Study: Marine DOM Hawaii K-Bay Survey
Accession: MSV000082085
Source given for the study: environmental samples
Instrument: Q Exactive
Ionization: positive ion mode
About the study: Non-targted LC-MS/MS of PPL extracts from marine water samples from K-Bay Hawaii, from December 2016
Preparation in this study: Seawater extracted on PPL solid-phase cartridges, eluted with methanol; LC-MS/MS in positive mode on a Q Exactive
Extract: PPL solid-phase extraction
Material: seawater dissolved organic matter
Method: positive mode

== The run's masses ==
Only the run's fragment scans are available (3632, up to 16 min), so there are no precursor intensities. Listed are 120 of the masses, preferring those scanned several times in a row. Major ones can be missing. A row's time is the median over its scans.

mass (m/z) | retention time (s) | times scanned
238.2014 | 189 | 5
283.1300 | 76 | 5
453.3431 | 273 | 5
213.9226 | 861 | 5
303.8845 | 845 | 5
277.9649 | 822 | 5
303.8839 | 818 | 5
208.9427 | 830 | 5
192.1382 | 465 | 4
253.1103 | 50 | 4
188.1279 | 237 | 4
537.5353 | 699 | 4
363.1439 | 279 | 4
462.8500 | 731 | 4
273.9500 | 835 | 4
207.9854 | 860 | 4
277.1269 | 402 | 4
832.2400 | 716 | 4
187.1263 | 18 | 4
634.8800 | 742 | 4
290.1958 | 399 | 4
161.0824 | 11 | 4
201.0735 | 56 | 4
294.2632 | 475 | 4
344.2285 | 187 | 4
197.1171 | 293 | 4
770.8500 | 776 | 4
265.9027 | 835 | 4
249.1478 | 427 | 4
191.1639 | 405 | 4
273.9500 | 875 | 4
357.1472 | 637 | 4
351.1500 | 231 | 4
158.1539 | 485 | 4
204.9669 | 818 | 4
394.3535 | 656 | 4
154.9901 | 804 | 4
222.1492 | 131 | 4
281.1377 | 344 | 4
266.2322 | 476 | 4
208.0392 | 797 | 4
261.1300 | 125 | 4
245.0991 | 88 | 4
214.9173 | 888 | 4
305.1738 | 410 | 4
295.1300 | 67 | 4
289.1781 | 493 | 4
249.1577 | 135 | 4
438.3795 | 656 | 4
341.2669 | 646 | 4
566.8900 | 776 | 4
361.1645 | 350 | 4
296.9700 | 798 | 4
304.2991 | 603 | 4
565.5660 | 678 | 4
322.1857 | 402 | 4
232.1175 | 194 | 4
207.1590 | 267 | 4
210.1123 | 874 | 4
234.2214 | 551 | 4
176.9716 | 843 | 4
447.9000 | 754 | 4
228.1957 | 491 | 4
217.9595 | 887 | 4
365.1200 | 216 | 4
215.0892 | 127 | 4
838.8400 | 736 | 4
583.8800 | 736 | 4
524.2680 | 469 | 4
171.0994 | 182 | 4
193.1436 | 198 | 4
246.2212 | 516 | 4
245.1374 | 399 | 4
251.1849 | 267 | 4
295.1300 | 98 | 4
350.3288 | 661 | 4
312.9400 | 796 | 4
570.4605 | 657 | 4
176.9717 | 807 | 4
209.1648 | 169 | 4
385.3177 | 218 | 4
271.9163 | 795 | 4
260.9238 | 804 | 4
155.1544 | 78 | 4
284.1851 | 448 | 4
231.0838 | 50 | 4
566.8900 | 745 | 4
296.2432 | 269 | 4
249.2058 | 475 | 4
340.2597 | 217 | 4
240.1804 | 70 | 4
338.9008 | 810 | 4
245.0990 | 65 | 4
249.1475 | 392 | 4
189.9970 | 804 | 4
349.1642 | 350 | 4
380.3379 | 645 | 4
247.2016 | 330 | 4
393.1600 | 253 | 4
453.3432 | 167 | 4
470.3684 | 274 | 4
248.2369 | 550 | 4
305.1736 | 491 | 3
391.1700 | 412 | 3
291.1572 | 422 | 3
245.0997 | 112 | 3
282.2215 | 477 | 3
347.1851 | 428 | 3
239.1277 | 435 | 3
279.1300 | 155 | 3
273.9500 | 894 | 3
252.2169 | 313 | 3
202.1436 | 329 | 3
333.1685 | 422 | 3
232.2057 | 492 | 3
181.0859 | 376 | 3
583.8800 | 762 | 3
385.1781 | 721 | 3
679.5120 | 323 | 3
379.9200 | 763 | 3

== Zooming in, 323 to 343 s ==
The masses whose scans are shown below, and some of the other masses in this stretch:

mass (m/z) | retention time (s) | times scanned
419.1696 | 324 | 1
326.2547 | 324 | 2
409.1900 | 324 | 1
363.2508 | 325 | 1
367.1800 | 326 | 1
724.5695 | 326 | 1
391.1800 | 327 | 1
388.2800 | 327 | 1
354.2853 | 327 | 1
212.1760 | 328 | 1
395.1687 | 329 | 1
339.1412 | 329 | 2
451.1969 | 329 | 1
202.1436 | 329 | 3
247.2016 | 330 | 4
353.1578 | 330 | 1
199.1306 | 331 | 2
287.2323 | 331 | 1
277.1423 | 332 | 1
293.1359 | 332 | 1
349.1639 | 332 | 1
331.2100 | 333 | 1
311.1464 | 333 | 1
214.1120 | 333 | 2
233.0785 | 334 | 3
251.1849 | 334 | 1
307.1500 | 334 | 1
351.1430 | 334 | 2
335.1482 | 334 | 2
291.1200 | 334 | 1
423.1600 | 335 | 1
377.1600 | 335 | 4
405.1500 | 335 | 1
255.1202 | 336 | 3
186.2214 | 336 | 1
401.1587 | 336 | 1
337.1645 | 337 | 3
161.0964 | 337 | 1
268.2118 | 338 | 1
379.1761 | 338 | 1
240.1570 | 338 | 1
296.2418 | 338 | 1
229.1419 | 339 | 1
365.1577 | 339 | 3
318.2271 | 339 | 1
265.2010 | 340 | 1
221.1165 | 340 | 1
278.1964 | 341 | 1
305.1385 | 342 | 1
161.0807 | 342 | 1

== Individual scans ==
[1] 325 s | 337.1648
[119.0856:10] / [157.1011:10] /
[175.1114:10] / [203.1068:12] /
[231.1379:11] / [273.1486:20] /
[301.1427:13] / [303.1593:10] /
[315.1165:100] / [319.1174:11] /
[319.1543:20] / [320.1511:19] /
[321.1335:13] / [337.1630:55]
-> C18H25O6+; most likely C18H24O6 as [M+H]+. No structure assigned.

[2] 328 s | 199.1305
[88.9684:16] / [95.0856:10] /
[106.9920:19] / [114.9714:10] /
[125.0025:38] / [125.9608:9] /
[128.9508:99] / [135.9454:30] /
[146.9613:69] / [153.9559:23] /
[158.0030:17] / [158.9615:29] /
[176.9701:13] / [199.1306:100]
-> No formula scored well. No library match.

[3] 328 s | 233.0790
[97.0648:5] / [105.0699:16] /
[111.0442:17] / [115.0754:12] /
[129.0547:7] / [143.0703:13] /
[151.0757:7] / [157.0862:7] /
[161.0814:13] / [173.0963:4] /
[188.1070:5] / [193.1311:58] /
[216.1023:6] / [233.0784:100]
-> Tentative composition C11H14NaO4+. A better scan would help confirm this.
Peaks:
- 97.0648: C6H9O+
- 105.0699: C8H9+
- 111.0442: C6H7O2+
- 115.0754: C6H11O2+
- 129.0547: C6H9O3+
- 143.0703: C7H11O3+
- 151.0757: C9H11O2+
- 157.0862: C8H13O3+
- 161.0814: C7H13O4+
- 233.0784: C11H14NaO4+ precursor
Structure candidates for C11H14O4 [M+Na]+, most likely first:
- COc1ccc(CCC(=O)O)cc1OC: 10%
- other: 90%

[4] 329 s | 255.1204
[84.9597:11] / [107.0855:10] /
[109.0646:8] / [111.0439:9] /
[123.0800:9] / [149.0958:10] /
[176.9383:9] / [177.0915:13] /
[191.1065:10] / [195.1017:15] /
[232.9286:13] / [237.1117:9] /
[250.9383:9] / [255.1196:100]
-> Tentative composition C11H20NaO5+. A better scan would help confirm this.
Peaks:
- 107.0855: C8H11+
- 109.0646: C7H9O+
- 111.0439: C6H7O2+
- 123.0800: C8H11O+
- 149.0958: C10H13O+
- 177.0915: C11H13O2+
- 195.1017: C11H15O3+
- 255.1196: C11H20NaO5+ precursor

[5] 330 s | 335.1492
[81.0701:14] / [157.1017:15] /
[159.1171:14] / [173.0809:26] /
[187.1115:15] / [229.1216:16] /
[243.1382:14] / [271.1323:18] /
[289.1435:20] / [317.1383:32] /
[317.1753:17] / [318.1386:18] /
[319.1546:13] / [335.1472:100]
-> C18H23O6+; most likely C18H22O6 as [M+H]+. No structure assigned.
Peaks:
- 81.0701: C6H9+
- 157.1017: C12H13+
- 159.1171: C12H15+
- 173.0809: C8H13O4+
- 187.1115: C13H15O+
- 229.1216: C15H17O2+
- 243.1382: C16H19O2+
- 271.1323: C17H19O3+
- 289.1435: C17H21O4+
- 317.1383: C18H21O5+
- 335.1472: C18H23O6+ precursor

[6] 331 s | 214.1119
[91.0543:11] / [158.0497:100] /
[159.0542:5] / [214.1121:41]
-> Losses from the precursor: C4H8 to 158.0497. By mass alone: 91.0543 C7H7+. No formula scored well. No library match.

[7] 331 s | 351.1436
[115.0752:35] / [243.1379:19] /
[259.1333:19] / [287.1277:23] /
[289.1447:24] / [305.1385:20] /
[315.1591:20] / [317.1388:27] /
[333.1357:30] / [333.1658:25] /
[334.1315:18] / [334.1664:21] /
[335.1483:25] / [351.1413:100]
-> C18H23O7+; most likely C18H22O7 as [M+H]+. No structure assigned.
Peaks:
- 115.0752: C6H11O2+
- 243.1379: C16H19O2+
- 259.1333: C16H19O3+
- 287.1277: C17H19O4+
- 289.1447: C17H21O4+
- 305.1385: C17H21O5+
- 333.1357: C18H21O6+
- 351.1413: C18H23O7+ precursor

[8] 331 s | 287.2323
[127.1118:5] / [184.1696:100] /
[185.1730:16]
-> Likely carboxymethyl-dimethyl-[3-(octanoylamino)propyl]azanium, CCCCCCCC(=O)NCCC[N+](C)(C)CC(=O)[O-] (C15H30N2O3, [M+H]+).
Peaks:
- 127.1118: C8H15O+ (*C(=O)CCCCCCC)
- 184.1696: C11H22NO+ (*CCCNC(=O)CCCCCCC)
Structure candidates for C15H30N2O3 [M+H]+, most likely first:
- carboxymethyl-dimethyl-[3-(octanoylamino)propyl]azanium, CCCCCCCC(=O)NCCC[N+](C)(C)CC(=O)[O-]: 82%
- other: 18%

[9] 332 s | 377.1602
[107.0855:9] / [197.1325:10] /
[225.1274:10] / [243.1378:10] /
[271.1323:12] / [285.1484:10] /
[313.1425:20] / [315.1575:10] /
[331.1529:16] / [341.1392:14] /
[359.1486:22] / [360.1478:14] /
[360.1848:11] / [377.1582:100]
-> C20H25O7+; most likely C20H24O7 as [M+H]+. No structure assigned.
Peaks:
- 107.0855: C8H11+
- 197.1325: C15H17+
- 225.1274: C16H17O+
- 243.1378: C16H19O2+
- 271.1323: C17H19O3+
- 285.1484: C18H21O3+
- 313.1425: C19H21O4+
- 315.1575: C19H23O4+
- 331.1529: C19H23O5+
- 341.1392: C20H21O5+
- 359.1486: C20H23O6+
- 377.1582: C20H25O7+ precursor

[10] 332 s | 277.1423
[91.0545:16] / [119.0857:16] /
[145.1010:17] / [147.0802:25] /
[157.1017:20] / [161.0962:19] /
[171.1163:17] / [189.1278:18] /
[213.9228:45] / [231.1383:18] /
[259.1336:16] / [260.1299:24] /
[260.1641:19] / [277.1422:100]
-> Tentative composition C16H21O4+.
Peaks:
- 91.0545: C7H7+
- 119.0857: C9H11+
- 145.1010: C11H13+
- 147.0802: C10H11O+
- 157.1017: C12H13+
- 161.0962: C11H13O+
- 171.1163: C13H15+
- 189.1278: C13H17O+
- 231.1383: C15H19O2+
- 259.1336: C16H19O3+
- 277.1422: C16H21O4+ precursor

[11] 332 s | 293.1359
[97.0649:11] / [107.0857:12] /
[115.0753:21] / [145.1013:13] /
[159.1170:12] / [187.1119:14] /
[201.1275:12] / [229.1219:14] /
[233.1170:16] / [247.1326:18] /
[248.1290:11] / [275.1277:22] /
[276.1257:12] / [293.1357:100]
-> Tentative composition C14H22NaO5+.
Peaks:
- 97.0649: C6H9O+
- 107.0857: C8H11+
- 115.0753: C6H11O2+
- 145.1013: C11H13+
- 159.1170: C12H15+
- 187.1119: C13H15O+
- 201.1275: C14H17O+
- 233.1170: C14H17O3+
- 293.1357: C14H22NaO5+ precursor

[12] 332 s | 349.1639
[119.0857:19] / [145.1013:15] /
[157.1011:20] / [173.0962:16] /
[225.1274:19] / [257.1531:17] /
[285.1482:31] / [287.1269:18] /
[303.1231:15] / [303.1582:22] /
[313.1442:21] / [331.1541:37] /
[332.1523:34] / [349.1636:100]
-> C19H25O6+; most likely C19H24O6 as [M+H]+. No structure assigned.
Peaks:
- 119.0857: C9H11+
- 145.1013: C11H13+
- 157.1011: C12H13+
- 173.0962: C12H13O+
- 225.1274: C16H17O+
- 257.1531: C17H21O2+
- 285.1482: C18H21O3+
- 287.1269: C17H19O4+
- 303.1231: C17H19O5+
- 303.1582: C18H23O4+
- 313.1442: C19H21O4+
- 331.1541: C19H23O5+
- 349.1636: C19H25O6+ precursor

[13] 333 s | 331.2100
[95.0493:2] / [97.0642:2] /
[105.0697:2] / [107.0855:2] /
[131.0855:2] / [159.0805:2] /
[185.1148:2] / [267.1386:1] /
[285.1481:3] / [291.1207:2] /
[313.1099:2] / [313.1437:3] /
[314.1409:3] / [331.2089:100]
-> Tentative composition C15H32NaO6+. Another ion of the same compound would help confirm this.

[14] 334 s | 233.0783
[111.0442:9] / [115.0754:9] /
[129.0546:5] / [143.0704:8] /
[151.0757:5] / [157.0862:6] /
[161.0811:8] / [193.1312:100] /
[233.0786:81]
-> Tentative composition C11H14NaO4+. A better scan would help confirm this. Some main peaks are unassigned, so the spectrum may be mixed.

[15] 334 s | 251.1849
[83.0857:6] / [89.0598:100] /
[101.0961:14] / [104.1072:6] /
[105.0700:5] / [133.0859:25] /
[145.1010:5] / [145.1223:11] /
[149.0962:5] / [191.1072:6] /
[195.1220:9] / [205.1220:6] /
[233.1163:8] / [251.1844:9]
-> [M+H]+ of C12H26O5. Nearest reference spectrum Tetraethyleneglycol monobutyl ether, CCCCOCCOCCOCCOCCO; the fit is partial, so an isomer is as likely.
Peaks:
- 83.0857: C6H11+
- 89.0598: C4H9O2+
- 101.0961: C6H13O+
- 133.0859: C6H13O3+
- 145.1223: C8H17O2+
- 195.1220: C8H19O5+
- 251.1844: C12H27O5+ precursor

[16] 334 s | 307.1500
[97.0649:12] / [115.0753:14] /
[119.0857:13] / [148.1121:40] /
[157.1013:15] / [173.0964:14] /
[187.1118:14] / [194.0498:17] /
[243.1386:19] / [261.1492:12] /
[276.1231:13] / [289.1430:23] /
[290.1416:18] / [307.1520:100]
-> By mass alone: 157.1013 C12H13+, 119.0857 C9H11+. No formula scored well. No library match.

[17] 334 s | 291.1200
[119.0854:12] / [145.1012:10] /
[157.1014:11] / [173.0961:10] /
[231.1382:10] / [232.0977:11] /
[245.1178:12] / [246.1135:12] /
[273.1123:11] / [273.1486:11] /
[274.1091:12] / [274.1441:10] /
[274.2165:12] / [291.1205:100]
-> Tentative composition C14H20NaO5+.
Peaks:
- 119.0854: C9H11+
- 145.1012: C11H13+
- 157.1014: C12H13+
- 173.0961: C12H13O+
- 291.1205: C14H20NaO5+ precursor

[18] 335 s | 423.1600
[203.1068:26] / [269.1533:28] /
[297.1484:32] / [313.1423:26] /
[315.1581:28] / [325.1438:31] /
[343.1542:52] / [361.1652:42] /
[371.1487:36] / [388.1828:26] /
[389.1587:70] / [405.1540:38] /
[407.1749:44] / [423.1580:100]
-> No formula scored well. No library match.

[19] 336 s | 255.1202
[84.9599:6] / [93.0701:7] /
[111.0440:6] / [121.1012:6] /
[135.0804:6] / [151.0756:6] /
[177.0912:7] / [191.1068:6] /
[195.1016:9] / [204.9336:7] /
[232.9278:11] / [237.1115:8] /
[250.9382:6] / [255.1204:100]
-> Tentative composition C11H20NaO5+. A better scan would help confirm this.
Peaks:
- 93.0701: C7H9+
- 111.0440: C6H7O2+
- 121.1012: C9H13+
- 135.0804: C9H11O+
- 151.0756: C9H11O2+
- 177.0912: C11H13O2+
- 195.1016: C11H15O3+
- 237.1115: C11H18NaO4+
- 255.1204: C11H20NaO5+ precursor

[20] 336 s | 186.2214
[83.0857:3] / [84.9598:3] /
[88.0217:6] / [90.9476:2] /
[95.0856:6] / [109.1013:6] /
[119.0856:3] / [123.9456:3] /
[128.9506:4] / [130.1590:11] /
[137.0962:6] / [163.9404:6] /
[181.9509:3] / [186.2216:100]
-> Composition C12H28N+; not identified further.

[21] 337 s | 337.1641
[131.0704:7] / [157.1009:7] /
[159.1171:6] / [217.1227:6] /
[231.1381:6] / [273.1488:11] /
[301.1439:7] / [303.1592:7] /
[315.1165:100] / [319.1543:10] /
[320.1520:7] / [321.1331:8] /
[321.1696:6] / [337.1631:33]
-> C18H25O6+; most likely C18H24O6 as [M+H]+. No structure assigned. Some main peaks are unassigned, so the spectrum may be mixed.

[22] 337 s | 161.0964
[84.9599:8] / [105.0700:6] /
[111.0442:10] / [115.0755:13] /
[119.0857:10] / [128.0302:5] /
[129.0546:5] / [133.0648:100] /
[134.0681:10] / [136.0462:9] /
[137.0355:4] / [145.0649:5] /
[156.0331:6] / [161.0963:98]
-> Composition C11H13O+; not identified further.
Peaks:
- 105.0700: C8H9+
- 119.0857: C9H11+
- 133.0648: C9H9O+
- 145.0649: C10H9O+
- 161.0963: C11H13O+ precursor

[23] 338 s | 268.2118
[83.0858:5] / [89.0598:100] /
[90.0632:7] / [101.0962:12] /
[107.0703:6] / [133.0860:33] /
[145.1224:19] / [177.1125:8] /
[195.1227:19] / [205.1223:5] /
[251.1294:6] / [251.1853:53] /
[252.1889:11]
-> Comes out with scan 15, and together they fit one molecule, C12H26O5, as [M+H]+ there and [M+NH4]+ here. Likely Tetraethyleneglycol monobutyl ether, CCCCOCCOCCOCCOCCO (C12H26O5, [M+NH4]+).
Peaks:
- 83.0858: C6H11+
- 89.0598: C4H9O2+ (*CCOCCO)
- 101.0962: C6H13O+ (*CCOCCCC)
- 107.0703: C4H11O3+ (*OCCOCCO)
- 133.0860: C6H13O3+ (*CCOCCOCCO)
- 145.1224: C8H17O2+ (*CCOCCOCCCC)
- 195.1227: C8H19O5+ (*OCCOCCOCCOCCO)
- 251.1853: C12H27O5+
Structure candidates for C12H26O5 [M+NH4]+, most likely first:
- Tetraethyleneglycol monobutyl ether, CCCCOCCOCCOCCOCCO: 89%
- other: 11%

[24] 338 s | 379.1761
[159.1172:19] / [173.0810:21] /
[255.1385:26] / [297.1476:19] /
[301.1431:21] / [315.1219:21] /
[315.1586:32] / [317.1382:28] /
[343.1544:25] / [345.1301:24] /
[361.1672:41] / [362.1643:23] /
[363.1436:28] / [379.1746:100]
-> Tentative composition C20H27O7+.
Peaks:
- 159.1172: C12H15+
- 173.0810: C8H13O4+
- 255.1385: C17H19O2+
- 297.1476: C19H21O3+
- 301.1431: C18H21O4+
- 315.1219: C18H19O5+
- 315.1586: C19H23O4+
- 317.1382: C18H21O5+
- 343.1544: C20H23O5+
- 361.1672: C20H25O6+
- 363.1436: C19H23O7+
- 379.1746: C20H27O7+ precursor

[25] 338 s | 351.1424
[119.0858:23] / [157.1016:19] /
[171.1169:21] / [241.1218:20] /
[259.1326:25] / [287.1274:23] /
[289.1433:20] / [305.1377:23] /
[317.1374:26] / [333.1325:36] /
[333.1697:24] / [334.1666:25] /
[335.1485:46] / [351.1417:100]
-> Likely metal adduct ion.

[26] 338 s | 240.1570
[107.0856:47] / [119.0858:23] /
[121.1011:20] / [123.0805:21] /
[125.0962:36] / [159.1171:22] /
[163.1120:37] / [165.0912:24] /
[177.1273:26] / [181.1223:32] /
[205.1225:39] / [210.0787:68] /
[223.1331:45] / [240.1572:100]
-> No formula scored well. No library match.

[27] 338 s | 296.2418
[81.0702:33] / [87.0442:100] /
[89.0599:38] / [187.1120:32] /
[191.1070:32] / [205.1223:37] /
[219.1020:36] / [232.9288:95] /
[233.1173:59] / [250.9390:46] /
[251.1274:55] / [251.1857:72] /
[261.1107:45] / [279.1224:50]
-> Losses from the precursor: C2H7N to 251.1857. By mass alone: 89.0599 C4H9O2+, 87.0442 C4H7O2+, 81.0702 C6H9+. Possible markers: 89.0599 (polyethylene glycol unit). No formula scored well. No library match.

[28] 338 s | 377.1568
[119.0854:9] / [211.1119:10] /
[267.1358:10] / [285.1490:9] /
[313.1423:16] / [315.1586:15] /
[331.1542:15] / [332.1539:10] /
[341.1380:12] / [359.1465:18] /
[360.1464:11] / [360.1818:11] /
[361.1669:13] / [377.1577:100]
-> C20H25O7+; most likely C20H24O7 as [M+H]+. No structure assigned.
Peaks:
- 119.0854: C9H11+
- 211.1119: C15H15O+
- 285.1490: C18H21O3+
- 313.1423: C19H21O4+
- 315.1586: C19H23O4+
- 331.1542: C19H23O5+
- 341.1380: C20H21O5+
- 359.1465: C20H23O6+
- 377.1577: C20H25O7+ precursor

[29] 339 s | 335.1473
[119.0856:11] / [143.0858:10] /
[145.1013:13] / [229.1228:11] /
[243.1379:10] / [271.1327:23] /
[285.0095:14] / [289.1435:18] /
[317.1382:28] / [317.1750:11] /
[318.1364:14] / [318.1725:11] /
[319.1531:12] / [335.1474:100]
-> Tentative composition C18H23O6+.
Peaks:
- 119.0856: C9H11+
- 143.0858: C11H11+
- 145.1013: C11H13+
- 229.1228: C15H17O2+
- 243.1379: C16H19O2+
- 271.1327: C17H19O3+
- 289.1435: C17H21O4+
- 317.1382: C18H21O5+
- 335.1474: C18H23O6+ precursor

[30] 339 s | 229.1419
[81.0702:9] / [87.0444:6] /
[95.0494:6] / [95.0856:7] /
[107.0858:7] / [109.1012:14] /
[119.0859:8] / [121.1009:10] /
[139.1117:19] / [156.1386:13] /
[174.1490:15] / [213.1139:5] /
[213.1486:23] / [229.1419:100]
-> Tentative composition C12H21O4+. This spectrum alone may not be enough to confirm it.
Peaks:
- 81.0702: C6H9+
- 87.0444: C4H7O2+
- 95.0494: C6H7O+
- 95.0856: C7H11+
- 107.0858: C8H11+
- 109.1012: C8H13+
- 119.0859: C9H11+
- 121.1009: C9H13+
- 139.1117: C9H15O+
- 229.1419: C12H21O4+ precursor

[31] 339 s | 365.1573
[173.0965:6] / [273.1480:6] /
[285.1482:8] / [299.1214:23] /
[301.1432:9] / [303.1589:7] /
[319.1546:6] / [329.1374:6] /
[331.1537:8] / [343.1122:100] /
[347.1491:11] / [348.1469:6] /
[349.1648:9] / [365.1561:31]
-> Tentative composition C19H25O7+. A better scan would help confirm this. Some main peaks are unassigned, so the spectrum may be mixed.

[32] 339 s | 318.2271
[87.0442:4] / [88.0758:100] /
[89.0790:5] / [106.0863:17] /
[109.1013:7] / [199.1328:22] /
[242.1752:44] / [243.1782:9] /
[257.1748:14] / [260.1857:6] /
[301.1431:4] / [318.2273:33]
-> By mass alone: 109.1013 C8H13+, 106.0863 C4H12NO2+, 88.0758 C4H10NO+. Ranked ion formulas (unconfirmed): C16H32NO5+ 0.41. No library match.

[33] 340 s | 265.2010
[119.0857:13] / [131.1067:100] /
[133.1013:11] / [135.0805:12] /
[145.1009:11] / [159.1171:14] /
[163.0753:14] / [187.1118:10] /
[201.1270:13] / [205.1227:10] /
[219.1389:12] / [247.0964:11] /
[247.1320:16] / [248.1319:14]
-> Ranked ion formulas (unconfirmed): C13H29O5+ 0.08. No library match.

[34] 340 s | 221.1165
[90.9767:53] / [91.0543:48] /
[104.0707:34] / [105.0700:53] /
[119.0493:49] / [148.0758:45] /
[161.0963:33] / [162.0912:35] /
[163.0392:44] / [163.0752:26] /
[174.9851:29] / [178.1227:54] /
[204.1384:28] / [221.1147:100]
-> Losses from the precursor: C2H4O2 to 161.0963. By mass alone: 105.0700 C8H9+, 91.0543 C7H7+. Possible markers: 91.0543 (benzyl or tropylium). No formula scored well. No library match.

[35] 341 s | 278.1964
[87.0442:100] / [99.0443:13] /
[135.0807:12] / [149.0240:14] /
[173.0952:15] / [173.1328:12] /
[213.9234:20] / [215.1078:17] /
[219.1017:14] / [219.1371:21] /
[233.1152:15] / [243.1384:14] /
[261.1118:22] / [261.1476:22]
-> By mass alone: 87.0442 C4H7O2+. Ranked ion formulas (unconfirmed): C13H28NO5+ 0.09. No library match.

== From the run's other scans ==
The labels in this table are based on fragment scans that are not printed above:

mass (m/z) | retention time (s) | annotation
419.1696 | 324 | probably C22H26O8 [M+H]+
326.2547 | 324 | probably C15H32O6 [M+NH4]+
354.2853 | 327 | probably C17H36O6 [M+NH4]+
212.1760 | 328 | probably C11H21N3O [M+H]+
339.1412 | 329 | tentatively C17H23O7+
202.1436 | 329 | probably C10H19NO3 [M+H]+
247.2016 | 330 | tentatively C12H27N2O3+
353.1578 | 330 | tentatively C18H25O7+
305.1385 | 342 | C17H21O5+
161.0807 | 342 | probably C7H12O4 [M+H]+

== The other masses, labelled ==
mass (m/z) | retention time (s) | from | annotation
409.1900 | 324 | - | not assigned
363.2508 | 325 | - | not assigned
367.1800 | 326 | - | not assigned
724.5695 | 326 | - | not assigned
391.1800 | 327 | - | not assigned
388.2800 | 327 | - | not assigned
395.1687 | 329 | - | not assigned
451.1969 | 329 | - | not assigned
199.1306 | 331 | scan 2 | not assigned
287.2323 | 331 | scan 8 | likely carboxymethyl-dimethyl-[3-(octanoylamino)propyl]azanium, C15H30N2O3 [M+H]+, usually a lab contaminant
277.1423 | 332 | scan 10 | tentatively C16H21O4+
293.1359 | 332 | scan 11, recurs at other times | tentatively C14H22NaO5+ (perhaps background, or a peak's tail)
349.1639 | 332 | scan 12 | probably C19H24O6 [M+H]+
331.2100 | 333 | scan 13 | tentatively C15H32NaO6+
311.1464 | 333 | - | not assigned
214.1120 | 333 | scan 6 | not assigned
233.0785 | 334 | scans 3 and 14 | tentatively C11H14NaO4+
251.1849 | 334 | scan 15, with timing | probably [M+H]+ of the molecule that gives 268.2118 (likely Tetraethyleneglycol monobutyl ether), usually a lab contaminant
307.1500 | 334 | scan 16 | not assigned
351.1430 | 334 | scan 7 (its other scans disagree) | probably C18H22O7 [M+H]+
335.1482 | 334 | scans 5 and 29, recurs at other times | probably C18H22O6 [M+H]+ (perhaps background, or a peak's tail)
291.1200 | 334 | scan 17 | tentatively C14H20NaO5+
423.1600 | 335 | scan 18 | not assigned
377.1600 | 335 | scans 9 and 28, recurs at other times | probably C20H24O7 [M+H]+ (perhaps background, or a peak's tail)
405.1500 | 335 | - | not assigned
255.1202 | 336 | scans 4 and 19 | tentatively C11H20NaO5+
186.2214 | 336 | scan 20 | probably C12H28N+
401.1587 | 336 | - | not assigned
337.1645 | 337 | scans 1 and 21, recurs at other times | probably C18H24O6 [M+H]+ (perhaps background, or a peak's tail)
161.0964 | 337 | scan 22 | C11H13O+
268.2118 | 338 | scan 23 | likely Tetraethyleneglycol monobutyl ether, C12H26O5 [M+NH4]+, usually a lab contaminant
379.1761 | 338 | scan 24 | tentatively C20H27O7+
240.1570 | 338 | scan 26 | not assigned
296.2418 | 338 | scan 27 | not assigned
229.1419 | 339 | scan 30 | tentatively C12H21O4+
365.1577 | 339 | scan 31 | tentatively C19H25O7+ (the spectrum may be mixed)
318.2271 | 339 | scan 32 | not assigned
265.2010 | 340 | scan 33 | not assigned
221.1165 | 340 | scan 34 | not assigned
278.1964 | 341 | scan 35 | not assigned

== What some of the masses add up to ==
- At 338 s, 2 masses probably come from one molecule, likely Tetraethyleneglycol monobutyl ether (C12H26O5), usually a lab contaminant: 268.2118 [M+NH4]+ and 251.1849 [M+H]+.